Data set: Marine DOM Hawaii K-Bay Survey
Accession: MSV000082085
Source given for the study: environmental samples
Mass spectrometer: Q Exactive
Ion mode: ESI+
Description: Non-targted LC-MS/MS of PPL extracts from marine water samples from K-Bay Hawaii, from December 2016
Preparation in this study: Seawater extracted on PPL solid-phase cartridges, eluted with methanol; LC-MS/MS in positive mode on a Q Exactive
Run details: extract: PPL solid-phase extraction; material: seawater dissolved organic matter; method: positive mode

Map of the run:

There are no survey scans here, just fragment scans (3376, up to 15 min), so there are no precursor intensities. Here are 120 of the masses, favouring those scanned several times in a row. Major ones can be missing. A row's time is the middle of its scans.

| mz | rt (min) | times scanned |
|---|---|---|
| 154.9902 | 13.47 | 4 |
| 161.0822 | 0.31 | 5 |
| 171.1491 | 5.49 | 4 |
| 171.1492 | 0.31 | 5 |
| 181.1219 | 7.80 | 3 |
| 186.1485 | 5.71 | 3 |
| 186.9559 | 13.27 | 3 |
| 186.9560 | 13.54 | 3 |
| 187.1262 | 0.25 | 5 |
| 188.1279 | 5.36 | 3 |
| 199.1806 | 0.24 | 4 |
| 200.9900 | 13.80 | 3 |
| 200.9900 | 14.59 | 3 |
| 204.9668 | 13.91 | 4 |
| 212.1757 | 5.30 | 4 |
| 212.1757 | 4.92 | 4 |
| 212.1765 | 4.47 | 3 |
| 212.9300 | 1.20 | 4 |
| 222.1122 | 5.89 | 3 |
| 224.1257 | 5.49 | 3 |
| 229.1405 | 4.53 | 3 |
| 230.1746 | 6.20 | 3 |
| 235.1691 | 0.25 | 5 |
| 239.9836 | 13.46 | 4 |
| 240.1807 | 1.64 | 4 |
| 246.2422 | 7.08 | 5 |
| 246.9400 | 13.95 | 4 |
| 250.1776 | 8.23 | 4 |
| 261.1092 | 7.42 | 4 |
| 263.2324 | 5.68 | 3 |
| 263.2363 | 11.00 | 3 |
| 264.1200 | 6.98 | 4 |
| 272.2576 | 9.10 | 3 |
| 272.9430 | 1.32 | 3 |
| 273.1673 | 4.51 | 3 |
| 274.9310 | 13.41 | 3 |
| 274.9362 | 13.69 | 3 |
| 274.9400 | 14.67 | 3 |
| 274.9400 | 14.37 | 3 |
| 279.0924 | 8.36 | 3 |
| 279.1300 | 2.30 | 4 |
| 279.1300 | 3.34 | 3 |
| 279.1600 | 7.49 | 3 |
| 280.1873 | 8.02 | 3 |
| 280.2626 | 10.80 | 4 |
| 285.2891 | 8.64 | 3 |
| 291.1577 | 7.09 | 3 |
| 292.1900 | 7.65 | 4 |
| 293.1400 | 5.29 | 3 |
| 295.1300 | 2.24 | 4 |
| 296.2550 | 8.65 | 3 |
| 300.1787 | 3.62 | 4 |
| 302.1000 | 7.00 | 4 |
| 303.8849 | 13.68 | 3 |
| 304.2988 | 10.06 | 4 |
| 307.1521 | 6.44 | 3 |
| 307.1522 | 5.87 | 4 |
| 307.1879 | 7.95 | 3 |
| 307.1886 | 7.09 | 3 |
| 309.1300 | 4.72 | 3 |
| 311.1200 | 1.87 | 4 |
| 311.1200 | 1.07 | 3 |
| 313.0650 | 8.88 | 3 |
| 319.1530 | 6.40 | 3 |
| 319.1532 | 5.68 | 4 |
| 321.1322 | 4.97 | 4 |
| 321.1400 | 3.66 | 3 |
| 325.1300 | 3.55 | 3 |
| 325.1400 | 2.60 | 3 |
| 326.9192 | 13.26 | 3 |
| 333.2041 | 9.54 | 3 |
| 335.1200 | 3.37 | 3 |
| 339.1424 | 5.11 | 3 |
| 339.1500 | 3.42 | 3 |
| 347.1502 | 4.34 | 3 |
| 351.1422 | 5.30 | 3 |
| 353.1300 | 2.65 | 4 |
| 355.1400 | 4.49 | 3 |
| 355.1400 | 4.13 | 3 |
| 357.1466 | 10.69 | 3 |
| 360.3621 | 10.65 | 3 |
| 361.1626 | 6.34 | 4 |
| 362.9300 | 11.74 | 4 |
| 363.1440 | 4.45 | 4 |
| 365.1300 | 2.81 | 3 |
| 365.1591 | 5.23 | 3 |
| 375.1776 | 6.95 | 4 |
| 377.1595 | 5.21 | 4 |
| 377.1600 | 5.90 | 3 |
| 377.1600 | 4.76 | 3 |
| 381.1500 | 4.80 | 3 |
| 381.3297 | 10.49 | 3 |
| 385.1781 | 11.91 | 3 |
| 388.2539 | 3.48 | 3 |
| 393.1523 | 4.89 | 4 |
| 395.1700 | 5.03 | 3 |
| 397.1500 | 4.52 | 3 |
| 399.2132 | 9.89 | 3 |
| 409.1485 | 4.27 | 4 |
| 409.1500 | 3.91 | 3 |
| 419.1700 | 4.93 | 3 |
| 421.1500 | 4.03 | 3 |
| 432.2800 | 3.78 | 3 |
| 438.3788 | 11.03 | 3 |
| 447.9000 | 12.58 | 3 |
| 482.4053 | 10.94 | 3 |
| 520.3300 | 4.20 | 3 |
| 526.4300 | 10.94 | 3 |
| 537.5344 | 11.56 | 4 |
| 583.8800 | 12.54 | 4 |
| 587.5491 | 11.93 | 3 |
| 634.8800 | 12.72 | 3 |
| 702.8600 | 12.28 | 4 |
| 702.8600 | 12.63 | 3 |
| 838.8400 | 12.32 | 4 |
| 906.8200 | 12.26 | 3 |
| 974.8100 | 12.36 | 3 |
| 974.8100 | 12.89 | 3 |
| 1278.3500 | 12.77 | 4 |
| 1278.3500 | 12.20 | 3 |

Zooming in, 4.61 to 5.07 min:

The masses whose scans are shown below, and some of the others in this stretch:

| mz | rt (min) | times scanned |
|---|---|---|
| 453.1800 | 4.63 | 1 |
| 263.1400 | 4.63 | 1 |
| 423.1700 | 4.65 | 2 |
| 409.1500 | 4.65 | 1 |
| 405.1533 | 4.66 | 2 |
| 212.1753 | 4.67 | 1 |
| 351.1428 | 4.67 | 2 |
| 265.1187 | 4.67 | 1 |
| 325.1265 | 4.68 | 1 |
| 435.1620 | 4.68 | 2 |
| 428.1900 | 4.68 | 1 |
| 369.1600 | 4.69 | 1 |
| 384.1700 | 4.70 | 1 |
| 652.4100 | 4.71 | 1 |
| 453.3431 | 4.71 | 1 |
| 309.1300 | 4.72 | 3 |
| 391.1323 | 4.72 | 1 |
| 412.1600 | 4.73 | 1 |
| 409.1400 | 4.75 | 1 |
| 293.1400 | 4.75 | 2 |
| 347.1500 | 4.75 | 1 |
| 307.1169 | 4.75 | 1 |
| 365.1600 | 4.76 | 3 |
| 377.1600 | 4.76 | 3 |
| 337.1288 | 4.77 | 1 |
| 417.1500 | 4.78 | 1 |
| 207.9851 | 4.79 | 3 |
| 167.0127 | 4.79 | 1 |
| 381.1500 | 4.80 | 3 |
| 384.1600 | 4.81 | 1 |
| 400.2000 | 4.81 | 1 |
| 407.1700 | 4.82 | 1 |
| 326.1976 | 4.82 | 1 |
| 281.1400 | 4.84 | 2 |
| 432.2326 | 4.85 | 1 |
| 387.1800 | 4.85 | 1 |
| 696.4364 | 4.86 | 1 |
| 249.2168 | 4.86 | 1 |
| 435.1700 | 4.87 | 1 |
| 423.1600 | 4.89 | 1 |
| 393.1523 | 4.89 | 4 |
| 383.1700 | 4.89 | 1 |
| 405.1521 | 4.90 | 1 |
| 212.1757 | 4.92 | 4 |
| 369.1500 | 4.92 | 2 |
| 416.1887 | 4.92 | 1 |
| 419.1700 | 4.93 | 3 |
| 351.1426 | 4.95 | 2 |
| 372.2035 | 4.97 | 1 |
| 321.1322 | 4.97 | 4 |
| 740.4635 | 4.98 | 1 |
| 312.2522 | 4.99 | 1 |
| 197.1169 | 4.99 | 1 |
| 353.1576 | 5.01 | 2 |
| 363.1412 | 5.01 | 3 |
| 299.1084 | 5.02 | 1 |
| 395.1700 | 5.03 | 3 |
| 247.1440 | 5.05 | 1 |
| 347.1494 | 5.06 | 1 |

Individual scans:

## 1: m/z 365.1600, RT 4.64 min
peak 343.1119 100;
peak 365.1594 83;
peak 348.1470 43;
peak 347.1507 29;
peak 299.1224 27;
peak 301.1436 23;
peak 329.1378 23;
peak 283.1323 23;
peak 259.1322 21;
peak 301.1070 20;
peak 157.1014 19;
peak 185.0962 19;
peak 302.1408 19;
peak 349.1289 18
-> Best ion formula, uncertain: C19H25O7+. This scan alone may not settle the call. Estimated probability 0.88.
Fragment ions:
157.1014 C12H13+
185.0962 C13H13O+
259.1322 C16H19O3+
283.1323 C18H19O3+
301.1070 C17H17O5+
301.1436 C18H21O4+ (CH2O2 + H2O lost)
329.1378 C19H21O5+ (2 H2O lost)
349.1289 C18H21O7+ (CH4 lost)
365.1594 precursor

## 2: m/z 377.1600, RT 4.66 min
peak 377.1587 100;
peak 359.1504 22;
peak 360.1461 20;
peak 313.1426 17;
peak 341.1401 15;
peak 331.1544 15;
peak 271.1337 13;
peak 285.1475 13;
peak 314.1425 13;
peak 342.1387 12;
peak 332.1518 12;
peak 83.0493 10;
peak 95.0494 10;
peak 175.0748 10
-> Best ion formula, uncertain: C20H25O7+. Estimated probability 0.87.
Candidates for C20H24O7 [M+H]+, with the chance of each:
Ailanthone, C=C1C(O)C2(O)OCC34C(CC5C(C)=CC(=O)C(O)C5(C)C23)OC(=O)CC14, p=25%
Shinjudilactone, CC1=CC(=O)C(O)C2(C)C1CC1OC(=O)CC3C(C)C4(O)C(=O)OCC13C42, p=7%
other, p=68%
Fragment ions:
83.0493 C5H7O+
95.0494 C6H7O+
175.0748 C11H11O2+
271.1337 C17H19O3+
285.1475 C18H21O3+ (C2H4O4 lost)
313.1426 C19H21O4+ (CH2O2 + H2O lost)
331.1544 C19H23O5+ (CH2O2 lost)
359.1504 C20H23O6+ (H2O lost)
377.1587 precursor

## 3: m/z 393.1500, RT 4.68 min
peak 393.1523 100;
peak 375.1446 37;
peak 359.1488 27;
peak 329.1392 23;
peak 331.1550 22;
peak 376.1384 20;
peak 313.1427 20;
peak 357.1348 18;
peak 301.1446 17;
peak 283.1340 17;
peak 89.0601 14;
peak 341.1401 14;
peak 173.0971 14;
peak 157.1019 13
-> Small ions: 157.1019 C12H13+, 89.0601 C4H9O2+. No confident formula. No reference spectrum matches.

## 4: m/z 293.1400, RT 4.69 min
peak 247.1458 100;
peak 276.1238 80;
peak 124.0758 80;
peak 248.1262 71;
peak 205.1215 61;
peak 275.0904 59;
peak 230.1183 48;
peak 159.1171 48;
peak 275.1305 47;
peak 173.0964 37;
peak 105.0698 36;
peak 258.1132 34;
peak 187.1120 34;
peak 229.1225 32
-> Reads as calcium adduct ion (CaC13H23N3O2+). Estimated probability 0.52.

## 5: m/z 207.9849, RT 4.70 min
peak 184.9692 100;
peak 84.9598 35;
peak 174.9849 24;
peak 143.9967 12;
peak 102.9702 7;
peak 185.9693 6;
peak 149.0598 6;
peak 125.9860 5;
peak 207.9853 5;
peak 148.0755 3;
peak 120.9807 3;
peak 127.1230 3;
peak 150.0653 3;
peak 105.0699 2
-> Reads as inorganic or metal-containing ion. Estimated probability 0.80.

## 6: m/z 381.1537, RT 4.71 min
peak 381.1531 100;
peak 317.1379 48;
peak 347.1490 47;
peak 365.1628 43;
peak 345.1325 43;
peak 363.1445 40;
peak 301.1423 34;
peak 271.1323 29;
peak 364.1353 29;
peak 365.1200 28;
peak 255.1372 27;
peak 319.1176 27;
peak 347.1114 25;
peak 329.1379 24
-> The ion is C19H25O8+. Another ion of the same compound would help confirm this. Estimated probability 0.96.
Fragment ions:
255.1372 C17H19O2+
271.1323 C17H19O3+
301.1423 C18H21O4+ (CH4O4 lost)
317.1379 C18H21O5+ (CH2O2 + H2O lost)
319.1176 C17H19O6+ (C2H6O2 lost)
345.1325 C19H21O6+ (2 H2O lost)
347.1114 C18H19O7+
363.1445 C19H23O7+ (H2O lost)
381.1531 precursor

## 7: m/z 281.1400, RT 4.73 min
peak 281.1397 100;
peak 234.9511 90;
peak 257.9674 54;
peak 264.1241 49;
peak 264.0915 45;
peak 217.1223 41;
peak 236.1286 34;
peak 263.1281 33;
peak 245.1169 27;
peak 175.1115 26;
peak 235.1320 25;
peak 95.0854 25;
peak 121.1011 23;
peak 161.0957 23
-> Best ion formula, uncertain: C15H21O5+. Estimated probability 0.79.
Fragment ions:
95.0854 C7H11+
121.1011 C9H13+
161.0957 C11H13O+
175.1115 C12H15O+
217.1223 C14H17O2+ (CH2O2 + H2O lost)
235.1320 C14H19O3+ (CH2O2 lost)
245.1169 C15H17O3+ (2 H2O lost)
263.1281 C15H19O4+ (H2O lost)
281.1397 precursor

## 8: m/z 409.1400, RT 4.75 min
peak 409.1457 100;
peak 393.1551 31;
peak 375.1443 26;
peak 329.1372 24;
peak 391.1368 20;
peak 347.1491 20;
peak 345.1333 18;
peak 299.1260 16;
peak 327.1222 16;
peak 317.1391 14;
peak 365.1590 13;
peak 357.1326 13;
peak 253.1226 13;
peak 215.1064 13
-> No confident formula. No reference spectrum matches.

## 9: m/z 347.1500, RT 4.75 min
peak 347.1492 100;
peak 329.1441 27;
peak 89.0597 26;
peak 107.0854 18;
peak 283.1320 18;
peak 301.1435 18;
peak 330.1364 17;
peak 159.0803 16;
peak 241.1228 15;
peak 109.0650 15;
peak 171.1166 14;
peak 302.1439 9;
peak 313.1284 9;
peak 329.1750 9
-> Best ion formula, uncertain: C19H23O6+. May be an in-source fragment. Estimated probability 0.85.
Fragment ions:
89.0597 C4H9O2+
107.0854 C8H11+
109.0650 C7H9O+
159.0803 C11H11O+
171.1166 C13H15+
241.1228 C16H17O2+
283.1320 C18H19O3+ (CH2O2 + H2O lost)
301.1435 C18H21O4+ (CH2O2 lost)
347.1492 precursor

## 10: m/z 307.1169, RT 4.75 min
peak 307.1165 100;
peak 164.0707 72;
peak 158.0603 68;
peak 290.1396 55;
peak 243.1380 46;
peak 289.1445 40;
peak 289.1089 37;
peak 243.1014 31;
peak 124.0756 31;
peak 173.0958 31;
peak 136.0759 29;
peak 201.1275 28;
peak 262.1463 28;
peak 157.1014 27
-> Best ion formula, uncertain: C16H19O6+.

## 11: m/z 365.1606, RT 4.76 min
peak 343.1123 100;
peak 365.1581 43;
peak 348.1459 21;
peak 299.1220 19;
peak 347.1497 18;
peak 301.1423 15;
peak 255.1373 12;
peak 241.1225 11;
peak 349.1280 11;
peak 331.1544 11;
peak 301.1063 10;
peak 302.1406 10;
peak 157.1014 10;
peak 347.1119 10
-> Best ion formula, uncertain: C19H25O7+.

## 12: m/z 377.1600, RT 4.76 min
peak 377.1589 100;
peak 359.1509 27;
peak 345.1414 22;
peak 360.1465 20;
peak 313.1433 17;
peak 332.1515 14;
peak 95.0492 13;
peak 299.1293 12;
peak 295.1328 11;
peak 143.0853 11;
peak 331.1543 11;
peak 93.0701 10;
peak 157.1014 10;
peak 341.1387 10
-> Best ion formula, uncertain: C20H25O7+. Estimated probability 0.63.
Candidates for C20H24O7 [M+H]+, with the chance of each:
Shinjudilactone, CC1=CC(=O)C(O)C2(C)C1CC1OC(=O)CC3C(C)C4(O)C(=O)OCC13C42, p=9%
Fibaruretin B, CC12CC(c3ccoc3)OC(=O)C1CCC1(C)C2CC2OC(=O)C1(O)C2O, p=3%
other, p=88%
Fragment ions:
93.0701 C7H9+
95.0492 C6H7O+
143.0853 C11H11+
157.1014 C12H13+
295.1328 C19H19O3+
299.1293 C18H19O4+ (C2H6O3 lost)
313.1433 C19H21O4+ (CH2O2 + H2O lost)
331.1543 C19H23O5+ (CH2O2 lost)
341.1387 C20H21O5+ (2 H2O lost)
377.1589 precursor

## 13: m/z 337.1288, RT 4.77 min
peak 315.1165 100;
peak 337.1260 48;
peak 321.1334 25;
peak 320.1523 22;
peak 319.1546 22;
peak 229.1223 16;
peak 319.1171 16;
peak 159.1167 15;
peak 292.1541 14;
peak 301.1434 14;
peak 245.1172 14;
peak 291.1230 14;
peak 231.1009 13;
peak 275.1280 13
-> Best ion formula, uncertain: C17H21O7+. This scan alone may not settle the call. Estimated probability 0.65.
Fragment ions:
159.1167 C12H15+
229.1223 C15H17O2+
231.1009 C14H15O3+
245.1172 C15H17O3+ (C2H4O4 lost)
275.1280 C16H19O4+ (CH2O3 lost)
291.1230 C16H19O5+ (CH2O2 lost)
319.1171 C17H19O6+ (H2O lost)
337.1260 precursor

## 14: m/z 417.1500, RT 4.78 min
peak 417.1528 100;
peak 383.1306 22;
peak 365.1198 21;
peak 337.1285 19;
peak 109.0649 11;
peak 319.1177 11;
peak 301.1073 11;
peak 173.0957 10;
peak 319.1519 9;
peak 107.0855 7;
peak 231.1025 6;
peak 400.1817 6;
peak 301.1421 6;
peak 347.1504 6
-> Small ions: 109.0649 C7H9O+, 107.0855 C8H11+. No confident formula. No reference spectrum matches.

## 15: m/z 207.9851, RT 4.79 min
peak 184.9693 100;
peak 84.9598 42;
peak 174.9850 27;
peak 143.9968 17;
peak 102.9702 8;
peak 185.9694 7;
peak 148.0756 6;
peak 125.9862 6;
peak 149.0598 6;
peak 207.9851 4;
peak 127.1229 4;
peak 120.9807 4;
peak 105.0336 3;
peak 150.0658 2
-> Reads as inorganic or metal-containing ion. Estimated probability 0.80.

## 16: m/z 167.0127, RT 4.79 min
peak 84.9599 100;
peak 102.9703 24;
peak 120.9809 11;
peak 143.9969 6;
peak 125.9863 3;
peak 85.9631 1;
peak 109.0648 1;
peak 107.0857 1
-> Reads as inorganic or metal-containing ion. Estimated probability 0.80.

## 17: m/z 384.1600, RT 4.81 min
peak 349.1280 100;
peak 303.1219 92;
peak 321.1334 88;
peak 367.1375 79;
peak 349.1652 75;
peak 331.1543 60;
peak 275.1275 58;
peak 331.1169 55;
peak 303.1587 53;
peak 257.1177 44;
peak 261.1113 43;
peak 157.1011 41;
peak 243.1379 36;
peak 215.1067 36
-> Reads as calcium adduct ion (CaC13H32N2O6S+). This scan alone may not settle the call. Estimated probability 0.70.

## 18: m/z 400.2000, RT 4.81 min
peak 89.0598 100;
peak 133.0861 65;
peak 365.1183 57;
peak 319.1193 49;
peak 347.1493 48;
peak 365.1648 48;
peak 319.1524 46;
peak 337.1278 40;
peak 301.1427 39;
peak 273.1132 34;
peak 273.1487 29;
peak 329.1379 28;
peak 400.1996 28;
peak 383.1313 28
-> Precursor loses H2O + NH3 to 365.1648. Small ions: 133.0861 C6H13O3+, 89.0598 C4H9O2+. No confident formula. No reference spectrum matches.

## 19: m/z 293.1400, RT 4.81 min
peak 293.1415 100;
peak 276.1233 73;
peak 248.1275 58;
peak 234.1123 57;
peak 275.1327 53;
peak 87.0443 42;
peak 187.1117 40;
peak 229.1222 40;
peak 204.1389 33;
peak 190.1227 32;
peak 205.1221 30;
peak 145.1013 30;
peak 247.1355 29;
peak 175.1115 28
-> Precursor loses CH2O2 to 247.1355. Small ions: 145.1013 C11H13+, 87.0443 C4H7O2+. No confident formula. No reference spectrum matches.

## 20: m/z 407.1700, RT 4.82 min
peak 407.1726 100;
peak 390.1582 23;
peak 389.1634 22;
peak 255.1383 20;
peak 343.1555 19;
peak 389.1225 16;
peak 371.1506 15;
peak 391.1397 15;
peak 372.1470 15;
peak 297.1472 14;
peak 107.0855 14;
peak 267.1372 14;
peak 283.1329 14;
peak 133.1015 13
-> Best ion formula, uncertain: C21H27O8+. Estimated probability 0.75.
Fragment ions:
107.0855 C8H11+
133.1015 C10H13+
255.1383 C17H19O2+
267.1372 C18H19O2+
283.1329 C18H19O3+
343.1555 C20H23O5+ (CH2O2 + H2O lost)
371.1506 C21H23O6+ (2 H2O lost)
391.1397 C20H23O8+ (CH4 lost)
407.1726 precursor

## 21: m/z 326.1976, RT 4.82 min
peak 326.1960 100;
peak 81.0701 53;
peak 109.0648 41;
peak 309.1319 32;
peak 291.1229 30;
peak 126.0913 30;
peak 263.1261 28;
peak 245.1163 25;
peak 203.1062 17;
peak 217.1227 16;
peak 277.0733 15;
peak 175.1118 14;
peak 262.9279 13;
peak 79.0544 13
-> Small ions: 126.0913 C7H12NO+, 109.0648 C7H9O+, 81.0701 C6H9+, 79.0544 C6H7+. No confident formula. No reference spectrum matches.

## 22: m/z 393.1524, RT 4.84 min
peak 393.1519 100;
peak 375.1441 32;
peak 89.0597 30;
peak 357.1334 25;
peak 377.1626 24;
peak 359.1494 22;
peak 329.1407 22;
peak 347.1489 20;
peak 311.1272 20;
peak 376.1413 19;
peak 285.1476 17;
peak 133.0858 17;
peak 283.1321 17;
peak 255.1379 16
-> Precursor loses CH2O2 to 347.1489. Tentative formulas, best first: C20H25O8+ 0.63; C14H26N4O7P+ 0.27. Top candidate: [M+H]+ of C20H24O8. If C20H25O8+: fragment formulas: 375.1441 C20H23O7+, 357.1334 C20H21O6+, 347.1489 C19H23O6+, 311.1272 C19H19O4+, 285.1476 C18H21O3+, 283.1321 C18H19O3+, 255.1379 C17H19O2+, 133.0858 C6H13O3+, 89.0597 C4H9O2+. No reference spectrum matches.

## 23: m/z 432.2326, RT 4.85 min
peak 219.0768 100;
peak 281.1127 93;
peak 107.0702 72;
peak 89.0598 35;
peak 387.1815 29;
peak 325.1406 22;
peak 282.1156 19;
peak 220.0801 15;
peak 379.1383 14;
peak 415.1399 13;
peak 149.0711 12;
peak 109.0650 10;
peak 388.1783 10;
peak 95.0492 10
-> Small ions: 109.0650 C7H9O+, 107.0702 C4H11O3+, 95.0492 C6H7O+, 89.0598 C4H9O2+. No confident formula. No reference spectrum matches.

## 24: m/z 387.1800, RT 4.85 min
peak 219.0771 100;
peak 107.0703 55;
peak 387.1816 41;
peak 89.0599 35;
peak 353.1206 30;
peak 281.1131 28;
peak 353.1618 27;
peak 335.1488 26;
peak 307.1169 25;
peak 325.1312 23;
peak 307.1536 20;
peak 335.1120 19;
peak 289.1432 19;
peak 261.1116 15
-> Best ion formula, uncertain: C22H27O6+. This scan alone may not settle the call. Estimated probability 0.70.
Fragment ions:
107.0703 C4H11O3+
261.1116 C15H17O4+
289.1432 C17H21O4+ (C5H6O2 lost)
307.1169 C16H19O6+ (C6H8 lost)
307.1536 C17H23O5+ (C5H4O lost)
335.1488 C18H23O6+ (C4H4 lost)
387.1816 precursor

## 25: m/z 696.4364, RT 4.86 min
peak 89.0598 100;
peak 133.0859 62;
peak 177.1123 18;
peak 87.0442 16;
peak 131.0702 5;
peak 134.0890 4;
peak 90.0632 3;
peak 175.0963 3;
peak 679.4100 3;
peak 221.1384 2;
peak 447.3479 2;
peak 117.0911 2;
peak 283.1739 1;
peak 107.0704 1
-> [M+NH4]+ of C30H62O16, probably HO-PEG15-OH, OCCOCCOCCOCCOCCOCCOCCOCCOCCOCCOCCOCCOCCOCCOCCO. Estimated probability 0.89. Likely class: Organooxygen compounds.
Candidates for C30H62O16 [M+NH4]+, with the chance of each:
HO-PEG15-OH, OCCOCCOCCOCCOCCOCCOCCOCCOCCOCCOCCOCCOCCOCCOCCO, p=89%
other, p=11%
Fragment ions:
87.0442 C4H7O2+
89.0598 C4H9O2+
131.0702 C6H11O3+
133.0859 C6H13O3+
177.1123 C8H17O4+

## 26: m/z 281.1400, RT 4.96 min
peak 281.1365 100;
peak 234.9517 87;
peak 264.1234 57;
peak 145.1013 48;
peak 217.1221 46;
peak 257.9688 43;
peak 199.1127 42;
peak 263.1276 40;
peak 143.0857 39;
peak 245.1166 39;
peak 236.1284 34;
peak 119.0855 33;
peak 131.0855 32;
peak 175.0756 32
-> Small ions: 145.1013 C11H13+, 143.0857 C11H11+, 131.0855 C10H11+, 119.0855 C9H11+. No confident formula. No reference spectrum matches.

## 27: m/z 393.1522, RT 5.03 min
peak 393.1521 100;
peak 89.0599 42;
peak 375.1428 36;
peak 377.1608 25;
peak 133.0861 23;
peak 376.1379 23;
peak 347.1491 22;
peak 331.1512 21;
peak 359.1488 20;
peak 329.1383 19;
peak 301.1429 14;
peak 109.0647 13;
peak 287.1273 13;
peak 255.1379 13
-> Precursor loses H2O to 375.1428. Tentative formulas, best first: C20H25O8+ 0.81. Top candidate: [M+H]+ of C20H24O8. If C20H25O8+: fragment formulas: 375.1428 C20H23O7+, 347.1491 C19H23O6+, 329.1383 C19H21O5+, 301.1429 C18H21O4+, 287.1273 C17H19O4+, 255.1379 C17H19O2+, 133.0861 C6H13O3+, 109.0647 C7H9O+, 89.0599 C4H9O2+. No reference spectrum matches.

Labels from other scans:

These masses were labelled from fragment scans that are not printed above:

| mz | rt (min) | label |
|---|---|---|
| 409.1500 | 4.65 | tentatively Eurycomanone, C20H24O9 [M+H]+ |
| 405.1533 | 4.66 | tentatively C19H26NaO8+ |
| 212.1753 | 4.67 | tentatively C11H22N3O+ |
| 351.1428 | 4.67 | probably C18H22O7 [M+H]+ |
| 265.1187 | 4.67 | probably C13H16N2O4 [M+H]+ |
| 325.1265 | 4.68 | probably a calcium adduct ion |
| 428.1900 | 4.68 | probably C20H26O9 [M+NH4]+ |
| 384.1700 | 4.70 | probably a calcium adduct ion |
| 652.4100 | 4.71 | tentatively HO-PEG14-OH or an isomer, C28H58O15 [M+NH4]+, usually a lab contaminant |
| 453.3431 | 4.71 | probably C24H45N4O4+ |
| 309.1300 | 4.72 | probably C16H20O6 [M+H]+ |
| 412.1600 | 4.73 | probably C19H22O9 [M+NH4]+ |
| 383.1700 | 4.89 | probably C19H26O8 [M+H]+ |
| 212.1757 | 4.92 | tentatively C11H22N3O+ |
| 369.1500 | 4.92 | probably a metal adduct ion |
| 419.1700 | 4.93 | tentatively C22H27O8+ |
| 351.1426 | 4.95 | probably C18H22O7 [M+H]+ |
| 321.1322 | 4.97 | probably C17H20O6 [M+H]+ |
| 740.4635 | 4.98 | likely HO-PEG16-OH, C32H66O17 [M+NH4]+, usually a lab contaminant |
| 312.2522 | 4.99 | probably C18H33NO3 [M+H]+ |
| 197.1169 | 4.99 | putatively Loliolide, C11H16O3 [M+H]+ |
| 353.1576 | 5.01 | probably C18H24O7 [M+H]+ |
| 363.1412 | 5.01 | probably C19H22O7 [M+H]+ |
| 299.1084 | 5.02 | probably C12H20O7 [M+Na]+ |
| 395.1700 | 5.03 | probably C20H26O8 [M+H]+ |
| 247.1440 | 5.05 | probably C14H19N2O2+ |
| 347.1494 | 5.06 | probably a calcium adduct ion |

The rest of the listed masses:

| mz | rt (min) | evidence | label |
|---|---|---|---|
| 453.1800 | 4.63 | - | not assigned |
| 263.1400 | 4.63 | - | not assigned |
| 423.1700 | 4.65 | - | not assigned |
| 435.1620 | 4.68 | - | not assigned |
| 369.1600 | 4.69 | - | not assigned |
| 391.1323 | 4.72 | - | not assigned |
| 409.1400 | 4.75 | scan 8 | not assigned |
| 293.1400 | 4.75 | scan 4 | probably a calcium adduct ion |
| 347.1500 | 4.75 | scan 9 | tentatively C19H23O6+ |
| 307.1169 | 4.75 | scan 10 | tentatively C16H19O6+ |
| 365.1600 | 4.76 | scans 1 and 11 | tentatively C19H25O7+ |
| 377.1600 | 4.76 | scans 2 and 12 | tentatively C20H25O7+ |
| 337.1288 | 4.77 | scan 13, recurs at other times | tentatively C17H21O7+ (perhaps background, or a peak's tail) |
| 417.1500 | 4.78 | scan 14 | not assigned |
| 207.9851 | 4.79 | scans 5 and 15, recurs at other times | probably an inorganic or metal-containing ion (perhaps background, or a peak's tail) |
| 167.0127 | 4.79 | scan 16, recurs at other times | probably an inorganic or metal-containing ion (perhaps background, or a peak's tail) |
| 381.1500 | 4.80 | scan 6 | probably C19H25O8+ |
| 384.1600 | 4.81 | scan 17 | probably a calcium adduct ion |
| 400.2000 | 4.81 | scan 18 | not assigned |
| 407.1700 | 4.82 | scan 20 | tentatively C21H27O8+ |
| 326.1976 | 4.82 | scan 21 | not assigned |
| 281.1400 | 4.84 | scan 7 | tentatively C15H21O5+ |
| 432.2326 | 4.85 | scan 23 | not assigned |
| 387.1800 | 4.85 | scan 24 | tentatively C22H27O6+ |
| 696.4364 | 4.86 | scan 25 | likely HO-PEG15-OH, C30H62O16 [M+NH4]+, usually a lab contaminant |
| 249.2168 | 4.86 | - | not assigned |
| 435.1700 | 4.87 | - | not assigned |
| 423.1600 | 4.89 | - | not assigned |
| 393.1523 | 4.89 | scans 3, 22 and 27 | not assigned |
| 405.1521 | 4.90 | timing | probably [M+Na]+ of the molecule that gives 383.1700 (C19H26O8) |
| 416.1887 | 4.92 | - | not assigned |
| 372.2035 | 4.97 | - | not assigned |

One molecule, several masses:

- At 4.89 min, 2 masses probably come from one molecule, C19H26O8: 383.1700 [M+H]+ and 405.1521 [M+Na]+.